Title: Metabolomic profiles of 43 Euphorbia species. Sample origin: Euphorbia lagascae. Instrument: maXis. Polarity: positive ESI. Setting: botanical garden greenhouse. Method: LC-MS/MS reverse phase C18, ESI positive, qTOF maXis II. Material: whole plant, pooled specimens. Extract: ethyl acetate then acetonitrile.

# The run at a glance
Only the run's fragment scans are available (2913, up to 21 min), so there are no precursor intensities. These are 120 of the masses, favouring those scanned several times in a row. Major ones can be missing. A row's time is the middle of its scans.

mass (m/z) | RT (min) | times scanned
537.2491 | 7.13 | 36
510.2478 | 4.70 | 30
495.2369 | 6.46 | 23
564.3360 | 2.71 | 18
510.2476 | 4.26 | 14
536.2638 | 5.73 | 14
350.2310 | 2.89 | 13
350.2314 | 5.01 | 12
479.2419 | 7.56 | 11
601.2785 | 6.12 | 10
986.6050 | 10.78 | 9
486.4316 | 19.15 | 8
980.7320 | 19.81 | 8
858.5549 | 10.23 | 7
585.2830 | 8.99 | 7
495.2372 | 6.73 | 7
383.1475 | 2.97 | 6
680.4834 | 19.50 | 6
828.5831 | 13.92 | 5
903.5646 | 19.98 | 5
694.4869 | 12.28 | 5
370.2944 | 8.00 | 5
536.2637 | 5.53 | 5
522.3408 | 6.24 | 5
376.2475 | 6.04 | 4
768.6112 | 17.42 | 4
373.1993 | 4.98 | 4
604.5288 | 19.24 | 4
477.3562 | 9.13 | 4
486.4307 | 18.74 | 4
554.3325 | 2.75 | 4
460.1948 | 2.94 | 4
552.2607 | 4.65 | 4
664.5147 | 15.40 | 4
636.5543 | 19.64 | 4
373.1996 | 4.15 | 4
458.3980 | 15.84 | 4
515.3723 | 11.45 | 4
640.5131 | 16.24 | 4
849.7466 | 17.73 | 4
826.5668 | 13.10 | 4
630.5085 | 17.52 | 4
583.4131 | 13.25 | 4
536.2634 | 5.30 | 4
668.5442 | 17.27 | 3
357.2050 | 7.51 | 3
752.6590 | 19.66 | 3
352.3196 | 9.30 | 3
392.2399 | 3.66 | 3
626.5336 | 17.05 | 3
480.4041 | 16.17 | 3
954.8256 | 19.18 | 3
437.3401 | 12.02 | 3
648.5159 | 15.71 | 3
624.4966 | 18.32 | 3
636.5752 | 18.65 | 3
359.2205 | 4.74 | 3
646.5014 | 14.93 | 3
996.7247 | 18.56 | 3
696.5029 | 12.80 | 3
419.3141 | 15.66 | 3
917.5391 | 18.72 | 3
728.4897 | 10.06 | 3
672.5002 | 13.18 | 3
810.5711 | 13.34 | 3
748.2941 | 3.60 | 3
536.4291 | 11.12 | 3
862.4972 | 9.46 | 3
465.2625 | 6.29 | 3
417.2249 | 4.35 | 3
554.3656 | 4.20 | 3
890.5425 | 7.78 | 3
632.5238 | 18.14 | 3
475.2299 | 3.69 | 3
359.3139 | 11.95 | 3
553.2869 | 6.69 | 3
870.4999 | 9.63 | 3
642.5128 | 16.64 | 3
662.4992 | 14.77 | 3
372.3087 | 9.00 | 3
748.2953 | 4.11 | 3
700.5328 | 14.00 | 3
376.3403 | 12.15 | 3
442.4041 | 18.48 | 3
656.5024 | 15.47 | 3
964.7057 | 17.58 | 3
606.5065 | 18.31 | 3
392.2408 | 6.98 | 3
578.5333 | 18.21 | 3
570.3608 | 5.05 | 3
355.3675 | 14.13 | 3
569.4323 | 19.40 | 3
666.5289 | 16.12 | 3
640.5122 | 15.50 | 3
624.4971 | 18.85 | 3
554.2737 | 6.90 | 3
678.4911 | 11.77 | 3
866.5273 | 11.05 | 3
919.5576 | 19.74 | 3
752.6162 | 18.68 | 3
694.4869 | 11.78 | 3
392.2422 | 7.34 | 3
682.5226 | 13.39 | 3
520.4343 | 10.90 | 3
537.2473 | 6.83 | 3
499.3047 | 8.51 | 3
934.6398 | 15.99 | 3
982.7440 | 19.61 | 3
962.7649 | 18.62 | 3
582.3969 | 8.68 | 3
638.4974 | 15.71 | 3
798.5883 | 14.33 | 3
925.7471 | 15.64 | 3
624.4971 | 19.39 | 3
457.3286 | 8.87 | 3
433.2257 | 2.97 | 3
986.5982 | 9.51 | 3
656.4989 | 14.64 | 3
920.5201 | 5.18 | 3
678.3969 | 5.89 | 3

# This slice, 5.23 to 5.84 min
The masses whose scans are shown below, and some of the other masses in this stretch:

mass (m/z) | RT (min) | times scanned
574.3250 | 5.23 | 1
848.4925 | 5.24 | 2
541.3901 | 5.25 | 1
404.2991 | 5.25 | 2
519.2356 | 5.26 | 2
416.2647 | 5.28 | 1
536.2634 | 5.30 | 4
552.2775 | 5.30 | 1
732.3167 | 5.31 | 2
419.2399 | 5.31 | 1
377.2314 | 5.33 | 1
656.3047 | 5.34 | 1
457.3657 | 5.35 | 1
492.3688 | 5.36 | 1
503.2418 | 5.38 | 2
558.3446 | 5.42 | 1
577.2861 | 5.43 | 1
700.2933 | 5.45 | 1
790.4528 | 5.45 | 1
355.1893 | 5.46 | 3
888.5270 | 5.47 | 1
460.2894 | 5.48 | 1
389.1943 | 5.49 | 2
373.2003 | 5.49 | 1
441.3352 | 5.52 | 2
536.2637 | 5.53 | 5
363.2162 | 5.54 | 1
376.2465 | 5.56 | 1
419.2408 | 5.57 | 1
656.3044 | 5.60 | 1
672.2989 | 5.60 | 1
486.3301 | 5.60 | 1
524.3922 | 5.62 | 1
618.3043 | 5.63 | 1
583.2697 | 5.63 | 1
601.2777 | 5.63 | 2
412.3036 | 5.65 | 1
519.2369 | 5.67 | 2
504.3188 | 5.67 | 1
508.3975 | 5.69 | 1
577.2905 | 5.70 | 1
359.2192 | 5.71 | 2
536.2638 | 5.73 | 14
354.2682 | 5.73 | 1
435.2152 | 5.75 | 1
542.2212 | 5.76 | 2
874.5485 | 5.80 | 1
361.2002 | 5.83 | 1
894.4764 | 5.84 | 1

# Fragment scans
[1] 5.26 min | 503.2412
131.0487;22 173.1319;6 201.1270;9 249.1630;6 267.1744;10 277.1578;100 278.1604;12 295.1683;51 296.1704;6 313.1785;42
The ion is C31H35O6+. Confidence 0.94.
Peak assignments:
- 313.1785 = C20H25O3+ (loss of C11H10O3)
- 295.1683 = C20H23O2+
- 277.1578 = C20H21O+
- 249.1630 = C19H21+
- 201.1270 = C14H17O+
- 173.1319 = C13H17+
- 131.0487 = C9H7O+

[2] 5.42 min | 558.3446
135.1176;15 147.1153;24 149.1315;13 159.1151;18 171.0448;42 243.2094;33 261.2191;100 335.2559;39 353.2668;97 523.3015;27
Small ions: 159.1151 C12H15+. No formula scored well. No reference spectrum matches.

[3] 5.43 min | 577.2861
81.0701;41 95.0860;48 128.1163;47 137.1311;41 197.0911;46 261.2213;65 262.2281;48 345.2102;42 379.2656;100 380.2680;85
Small ions: 137.1311 C10H17+, 128.1163 C6H14N3+, 81.0701 C6H9+. No formula scored well. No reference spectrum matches.

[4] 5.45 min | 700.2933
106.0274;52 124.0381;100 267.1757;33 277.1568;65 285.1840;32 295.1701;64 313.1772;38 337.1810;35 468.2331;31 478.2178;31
Tentative composition C36H46NO13+. Confidence 0.82.
Peak assignments:
- 478.2178 = C28H32NO6+
- 468.2331 = C27H34NO6+
- 337.1810 = C25H23N+•
- 313.1772 = C20H25O3+
- 285.1840 = C19H25O2+
- 277.1568 = C20H21O+
- 124.0381 = C6H6NO2+
- 106.0274 = C6H4NO+

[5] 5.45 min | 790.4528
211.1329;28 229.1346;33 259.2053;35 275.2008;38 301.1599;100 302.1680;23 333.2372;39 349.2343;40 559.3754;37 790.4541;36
No formula scored well. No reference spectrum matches.

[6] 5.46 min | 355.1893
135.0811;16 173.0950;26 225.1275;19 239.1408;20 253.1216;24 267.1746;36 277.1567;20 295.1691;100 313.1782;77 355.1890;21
The ion is C22H27O4+. Confidence 0.99.
Peak assignments:
- 355.1890 = precursor
- 313.1782 = C20H25O3+ (loss of C2H2O)
- 277.1567 = C20H21O+ (loss of C2H6O3)
- 253.1216 = C17H17O2+ (loss of C5H10O2)
- 239.1408 = C17H19O+ (loss of C5H8O3)
- 173.0950 = C12H13O+ (loss of C10H14O3)

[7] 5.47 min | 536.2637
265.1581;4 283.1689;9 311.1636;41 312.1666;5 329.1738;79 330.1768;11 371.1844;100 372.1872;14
The ion is C31H38NO7+. Confidence 0.96.
Peak assignments:
- 329.1738 = C20H25O4+
- 311.1636 = C23H21N+•
- 265.1581 = C19H21O+

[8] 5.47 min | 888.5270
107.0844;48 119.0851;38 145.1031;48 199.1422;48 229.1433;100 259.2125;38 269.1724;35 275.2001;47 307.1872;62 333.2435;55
Tentative composition C45H78NO16+. This scan alone may not settle the call. Confidence 0.74.
Peak assignments:
- 333.2435 = C24H31N+•
- 307.1872 = C18H27O4+
- 269.1724 = C15H25O4+
- 229.1433 = C15H19NO+•
- 119.0851 = C9H11+
- 107.0844 = C8H11+

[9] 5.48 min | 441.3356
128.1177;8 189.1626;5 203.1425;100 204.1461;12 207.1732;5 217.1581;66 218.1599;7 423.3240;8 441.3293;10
The ion is C29H45O3+. Confidence 0.99.
Peak assignments:
- 441.3293 = precursor
- 423.3240 = C29H43O2+ (loss of H2O)
- 217.1581 = C15H21O+
- 207.1732 = C14H23O+
- 203.1425 = C14H19O+
- 189.1626 = C14H21+

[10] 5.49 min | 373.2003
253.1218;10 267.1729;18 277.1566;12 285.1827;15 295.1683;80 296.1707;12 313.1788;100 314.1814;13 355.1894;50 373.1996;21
The ion is C22H29O5+. Confidence 1.00.
Peak assignments:
- 373.1996 = precursor
- 355.1894 = C22H27O4+ (loss of H2O)
- 313.1788 = C20H25O3+ (loss of C2H4O2)
- 295.1683 = C20H23O2+ (loss of C2H6O3)
- 285.1827 = C19H25O2+ (loss of C3H4O3)
- 277.1566 = C20H21O+
- 267.1729 = C19H23O+ (loss of C3H6O4)

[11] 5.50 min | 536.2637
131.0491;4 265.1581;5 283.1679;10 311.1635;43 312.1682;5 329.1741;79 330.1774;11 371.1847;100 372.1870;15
The ion is C31H38NO7+. Confidence 0.96.
Peak assignments:
- 371.1847 = C25H25NO2+•
- 329.1741 = C23H23NO+•
- 283.1679 = C19H23O2+
- 265.1581 = C19H21O+

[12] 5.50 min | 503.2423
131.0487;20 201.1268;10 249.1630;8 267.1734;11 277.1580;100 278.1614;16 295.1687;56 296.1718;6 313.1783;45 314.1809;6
The ion is C31H35O6+. Confidence 0.94.
Peak assignments:
- 313.1783 = C20H25O3+ (loss of C11H10O3)
- 277.1580 = C20H21O+
- 267.1734 = C19H23O+
- 249.1630 = C19H21+
- 201.1268 = C14H17O+
- 131.0487 = C9H7O+

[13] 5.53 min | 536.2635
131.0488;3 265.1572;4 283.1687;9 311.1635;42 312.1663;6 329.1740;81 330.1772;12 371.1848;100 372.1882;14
The ion is C31H38NO7+. Confidence 0.96.
Peak assignments:
- 371.1848 = C25H25NO2+•
- 311.1635 = C20H23O3+
- 265.1572 = C19H21O+

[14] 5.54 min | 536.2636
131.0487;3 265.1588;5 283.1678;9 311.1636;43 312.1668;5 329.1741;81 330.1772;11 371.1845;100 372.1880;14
The ion is C31H38NO7+. Confidence 0.96.
Peak assignments:
- 329.1741 = C23H23NO+•
- 311.1636 = C23H21N+•
- 283.1678 = C19H23O2+

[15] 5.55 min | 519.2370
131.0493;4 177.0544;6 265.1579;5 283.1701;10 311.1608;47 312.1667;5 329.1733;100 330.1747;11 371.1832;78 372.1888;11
The ion is C31H35O7+. Another ion of the same compound would help confirm this. Confidence 0.92.
Peak assignments:
- 371.1832 = C22H27O5+ (loss of C9H8O2)
- 329.1733 = C20H25O4+ (loss of C11H10O3)
- 311.1608 = C20H23O3+
- 265.1579 = C19H21O+

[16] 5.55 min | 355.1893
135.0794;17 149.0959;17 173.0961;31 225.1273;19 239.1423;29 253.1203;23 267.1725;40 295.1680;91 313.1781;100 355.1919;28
The ion is C22H27O4+. Confidence 0.99.
Peak assignments:
- 355.1919 = precursor
- 313.1781 = C20H25O3+ (loss of C2H2O)
- 295.1680 = C20H23O2+ (loss of C2H4O2)
- 267.1725 = C19H23O+ (loss of C3H4O3)
- 253.1203 = C17H17O2+ (loss of C5H10O2)
- 239.1423 = C17H19O+ (loss of C5H8O3)
- 135.0794 = C9H11O+

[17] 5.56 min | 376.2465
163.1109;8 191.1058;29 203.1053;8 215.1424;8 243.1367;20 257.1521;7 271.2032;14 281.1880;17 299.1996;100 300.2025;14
Likely formula C22H30O4 ([M+NH4]+, ion C22H34NO4+). Confidence 0.99.
Peak assignments:
- 299.1996 = C20H27O2+ (loss of C2H7NO2)
- 281.1880 = C20H25O+
- 271.2032 = C19H27O+ (loss of C3H7NO3)
- 257.1521 = C17H21O2+ (loss of C5H13NO2)
- 243.1367 = C16H19O2+ (loss of C6H15NO2)
- 215.1424 = C15H19O+ (loss of C7H15NO3)
- 203.1053 = C13H15O2+ (loss of C9H19NO2)
- 191.1058 = C12H15O2+ (loss of C10H19NO2)
- 163.1109 = C11H15O+

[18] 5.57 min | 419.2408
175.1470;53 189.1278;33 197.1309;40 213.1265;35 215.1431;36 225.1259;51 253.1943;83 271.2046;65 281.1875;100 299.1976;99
Level 3: related to the [M+H]+ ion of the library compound, CC(=O)OC1CCC2(C)C(=CCC3C2CCC2(C)C3CC3OC32C(C)OC(C)=O)C1, with +O -CH2 (+1.9793 Da). So [M+H]+ of C24H34O6. The scaffold is a hypothesis.
Peak assignments:
- 299.1976 = C20H27O2+ (loss of C4H8O4)
- 281.1875 = C20H25O+ (loss of C4H10O5)
- 271.2046 = C19H27O+ (loss of C5H8O5)
- 253.1943 = C19H25+ (loss of C5H10O6)
- 225.1259 = C16H17O+ (loss of C8H18O5)
- 213.1265 = C15H17O+
- 197.1309 = C15H17+
- 175.1470 = C13H19+

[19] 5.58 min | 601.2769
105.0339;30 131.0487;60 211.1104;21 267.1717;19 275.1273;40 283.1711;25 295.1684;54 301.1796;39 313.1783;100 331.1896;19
Likely formula C36H40O8 ([M+H]+, ion C36H41O8+). Confidence 0.91.
Peak assignments:
- 331.1896 = C20H27O4+
- 313.1783 = C20H25O3+
- 295.1684 = C20H23O2+
- 267.1717 = C19H23O+
- 211.1104 = C15H15O+
- 131.0487 = C9H7O+

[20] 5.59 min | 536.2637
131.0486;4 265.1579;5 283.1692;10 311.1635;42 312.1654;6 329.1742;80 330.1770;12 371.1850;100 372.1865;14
The ion is C31H38NO7+. Confidence 0.96.
Peak assignments:
- 371.1850 = C25H25NO2+•
- 329.1742 = C23H23NO+•
- 265.1579 = C19H21O+

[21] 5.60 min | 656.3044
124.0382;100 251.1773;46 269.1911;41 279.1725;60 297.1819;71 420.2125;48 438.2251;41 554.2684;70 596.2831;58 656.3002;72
Likely formula C35H45NO11 ([M+H]+, ion C35H46NO11+). Confidence 0.81.
Possible structures for C35H45NO11 [M+H]+ (probability):
- C=C1CC(OC(C)=O)C(OC(=O)c2cccnc2)C(C)(C)C=CC(C)C(=O)C2(OC(C)=O)CC(C)C(OC(=O)CC)C2C1OC(C)=O (41%)
- something else (59%)
Peak assignments:
- 656.3002 = precursor
- 596.2831 = C33H42NO9+ (loss of C2H4O2)
- 438.2251 = C26H32NO5+
- 420.2125 = C26H30NO4+
- 297.1819 = C20H25O2+
- 279.1725 = C20H23O+
- 251.1773 = C19H23+
- 124.0382 = C6H6NO2+

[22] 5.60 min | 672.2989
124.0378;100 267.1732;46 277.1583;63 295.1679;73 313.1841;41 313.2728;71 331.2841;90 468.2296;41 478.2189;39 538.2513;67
Tentative composition C35H46NO12+. Confidence 0.57.
Peak assignments:
- 538.2513 = C31H38O8+•
- 478.2189 = C28H32NO6+ (loss of C7H14O6)
- 468.2296 = C24H36O9+•
- 331.2841 = C22H37NO+•
- 313.2728 = C19H37O3+
- 313.1841 = C13H29O8+
- 295.1679 = C20H23O2+
- 267.1732 = C19H23O+

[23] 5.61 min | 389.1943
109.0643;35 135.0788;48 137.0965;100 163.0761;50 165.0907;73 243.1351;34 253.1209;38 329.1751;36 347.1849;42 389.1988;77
Mass differences fit C6H10O4 to 243.1351. Small ions: 109.0643 C7H9O+. No formula scored well. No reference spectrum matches.

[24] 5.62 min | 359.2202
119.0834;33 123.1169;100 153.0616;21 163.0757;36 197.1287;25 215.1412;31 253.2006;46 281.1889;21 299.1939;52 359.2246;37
The ion is C22H31O4+.

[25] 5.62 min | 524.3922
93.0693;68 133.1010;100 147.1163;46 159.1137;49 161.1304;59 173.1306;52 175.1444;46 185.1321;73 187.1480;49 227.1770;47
The ion is C30H54NO6+. Confidence 0.91.
Peak assignments:
- 227.1770 = C17H23+
- 173.1306 = C13H17+
- 93.0693 = C7H9+

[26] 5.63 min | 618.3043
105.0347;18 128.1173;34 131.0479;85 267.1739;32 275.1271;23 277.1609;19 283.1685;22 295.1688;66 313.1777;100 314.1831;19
Elutes with scan 19, and the two masses fit one molecule, C36H40O8, as [M+H]+ there and [M+NH4]+ here. So this ion is probably C36H44NO8+.
Peak assignments:
- 313.1777 = C20H25O3+
- 283.1685 = C19H23O2+
- 277.1609 = C13H25O6+
- 275.1271 = C16H19O4+
- 131.0479 = C9H7O+

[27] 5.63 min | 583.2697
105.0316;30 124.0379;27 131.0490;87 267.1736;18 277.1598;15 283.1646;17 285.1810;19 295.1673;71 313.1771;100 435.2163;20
No formula scored well. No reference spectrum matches.

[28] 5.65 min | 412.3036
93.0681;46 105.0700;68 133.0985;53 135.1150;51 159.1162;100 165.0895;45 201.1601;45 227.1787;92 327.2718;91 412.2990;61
Small ions: 159.1162 C12H15+. No formula scored well. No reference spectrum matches.

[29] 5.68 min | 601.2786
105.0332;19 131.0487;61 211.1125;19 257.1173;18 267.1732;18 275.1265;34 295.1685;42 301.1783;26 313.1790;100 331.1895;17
Likely formula C36H40O8 ([M+H]+, ion C36H41O8+). Confidence 0.92.
Peak assignments:
- 331.1895 = C20H27O4+
- 313.1790 = C20H25O3+
- 301.1783 = C19H25O3+
- 295.1685 = C20H23O2+
- 275.1265 = C16H19O4+
- 267.1732 = C19H23O+
- 131.0487 = C9H7O+
- 105.0332 = C7H5O+

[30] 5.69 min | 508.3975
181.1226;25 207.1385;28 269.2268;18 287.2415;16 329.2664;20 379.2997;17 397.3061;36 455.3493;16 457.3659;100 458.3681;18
Likely formula C30H50O5 ([M+NH4]+, ion C30H54NO5+).

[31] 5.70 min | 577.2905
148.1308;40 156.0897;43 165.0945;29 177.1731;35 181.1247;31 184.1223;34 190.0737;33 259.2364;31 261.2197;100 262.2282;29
Tentative composition C33H41N2O7+. Another ion of the same compound would help confirm this.

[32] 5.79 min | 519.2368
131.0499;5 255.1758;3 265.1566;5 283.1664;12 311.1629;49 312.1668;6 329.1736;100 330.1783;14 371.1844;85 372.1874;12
The ion is C31H35O7+. Another ion of the same compound would help confirm this. Confidence 0.92.
Peak assignments:
- 371.1844 = C22H27O5+ (loss of C9H8O2)
- 329.1736 = C20H25O4+ (loss of C11H10O3)
- 311.1629 = C20H23O3+
- 283.1664 = C19H23O2+
- 265.1566 = C19H21O+

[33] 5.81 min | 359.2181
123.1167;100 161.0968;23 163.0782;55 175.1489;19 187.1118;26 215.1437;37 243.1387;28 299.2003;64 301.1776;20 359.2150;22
Tentative composition C20H32NaO4+.

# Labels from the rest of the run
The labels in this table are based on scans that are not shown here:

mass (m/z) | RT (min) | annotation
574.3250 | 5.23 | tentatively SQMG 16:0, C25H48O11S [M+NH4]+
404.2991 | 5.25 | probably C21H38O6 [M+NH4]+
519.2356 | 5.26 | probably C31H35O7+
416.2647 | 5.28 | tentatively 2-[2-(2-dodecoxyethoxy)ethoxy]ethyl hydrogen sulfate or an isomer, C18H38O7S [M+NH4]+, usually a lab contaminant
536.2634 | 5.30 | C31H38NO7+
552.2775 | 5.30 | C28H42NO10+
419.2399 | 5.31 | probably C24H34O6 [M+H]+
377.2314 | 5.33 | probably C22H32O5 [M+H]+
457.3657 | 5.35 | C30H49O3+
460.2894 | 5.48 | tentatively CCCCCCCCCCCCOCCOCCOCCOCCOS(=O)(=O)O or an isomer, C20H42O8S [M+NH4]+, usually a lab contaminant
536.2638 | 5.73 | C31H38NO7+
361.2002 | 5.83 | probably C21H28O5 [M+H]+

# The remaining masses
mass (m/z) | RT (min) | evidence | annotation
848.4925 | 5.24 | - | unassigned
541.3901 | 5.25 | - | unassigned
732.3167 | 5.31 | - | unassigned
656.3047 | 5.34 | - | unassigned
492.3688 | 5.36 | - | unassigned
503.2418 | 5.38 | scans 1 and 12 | C31H35O6+
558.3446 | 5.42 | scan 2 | unassigned
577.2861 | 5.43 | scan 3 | unassigned
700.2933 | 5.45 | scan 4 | tentatively C36H46NO13+
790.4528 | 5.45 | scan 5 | unassigned
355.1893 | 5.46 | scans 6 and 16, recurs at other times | C22H27O4+ (perhaps background, or a peak's tail)
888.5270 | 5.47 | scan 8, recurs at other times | tentatively C45H78NO16+ (perhaps background, or a peak's tail)
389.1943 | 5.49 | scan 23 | unassigned
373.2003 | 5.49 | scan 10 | C22H29O5+
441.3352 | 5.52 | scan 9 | C29H45O3+
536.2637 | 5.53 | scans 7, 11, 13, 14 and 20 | C31H38NO7+
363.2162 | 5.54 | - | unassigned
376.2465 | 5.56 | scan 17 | probably C22H30O4 [M+NH4]+
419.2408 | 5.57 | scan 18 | probably C24H34O6 [M+H]+
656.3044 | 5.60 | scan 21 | probably C35H45NO11 [M+H]+
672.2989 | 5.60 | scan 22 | tentatively C35H46NO12+
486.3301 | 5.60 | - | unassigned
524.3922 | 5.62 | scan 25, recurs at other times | C30H54NO6+ (perhaps background, or a peak's tail)
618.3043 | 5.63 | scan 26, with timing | probably [M+NH4]+ of the molecule that gives 601.2777 (C36H40O8)
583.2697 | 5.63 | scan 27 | unassigned
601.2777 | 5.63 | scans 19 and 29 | probably C36H40O8 [M+H]+
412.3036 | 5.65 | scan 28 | unassigned
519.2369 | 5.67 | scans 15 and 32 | probably C31H35O7+
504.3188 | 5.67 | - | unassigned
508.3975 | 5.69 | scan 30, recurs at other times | probably C30H50O5 [M+NH4]+ (perhaps background, or a peak's tail)
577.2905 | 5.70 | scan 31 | tentatively C33H41N2O7+
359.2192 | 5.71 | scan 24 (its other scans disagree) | probably C22H31O4+
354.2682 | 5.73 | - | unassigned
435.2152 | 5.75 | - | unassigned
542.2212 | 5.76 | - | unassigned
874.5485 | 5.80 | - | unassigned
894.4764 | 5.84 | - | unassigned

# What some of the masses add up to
- At 5.63 min, 2 masses probably come from one molecule, C36H40O8: 601.2777 [M+H]+ and 618.3043 [M+NH4]+.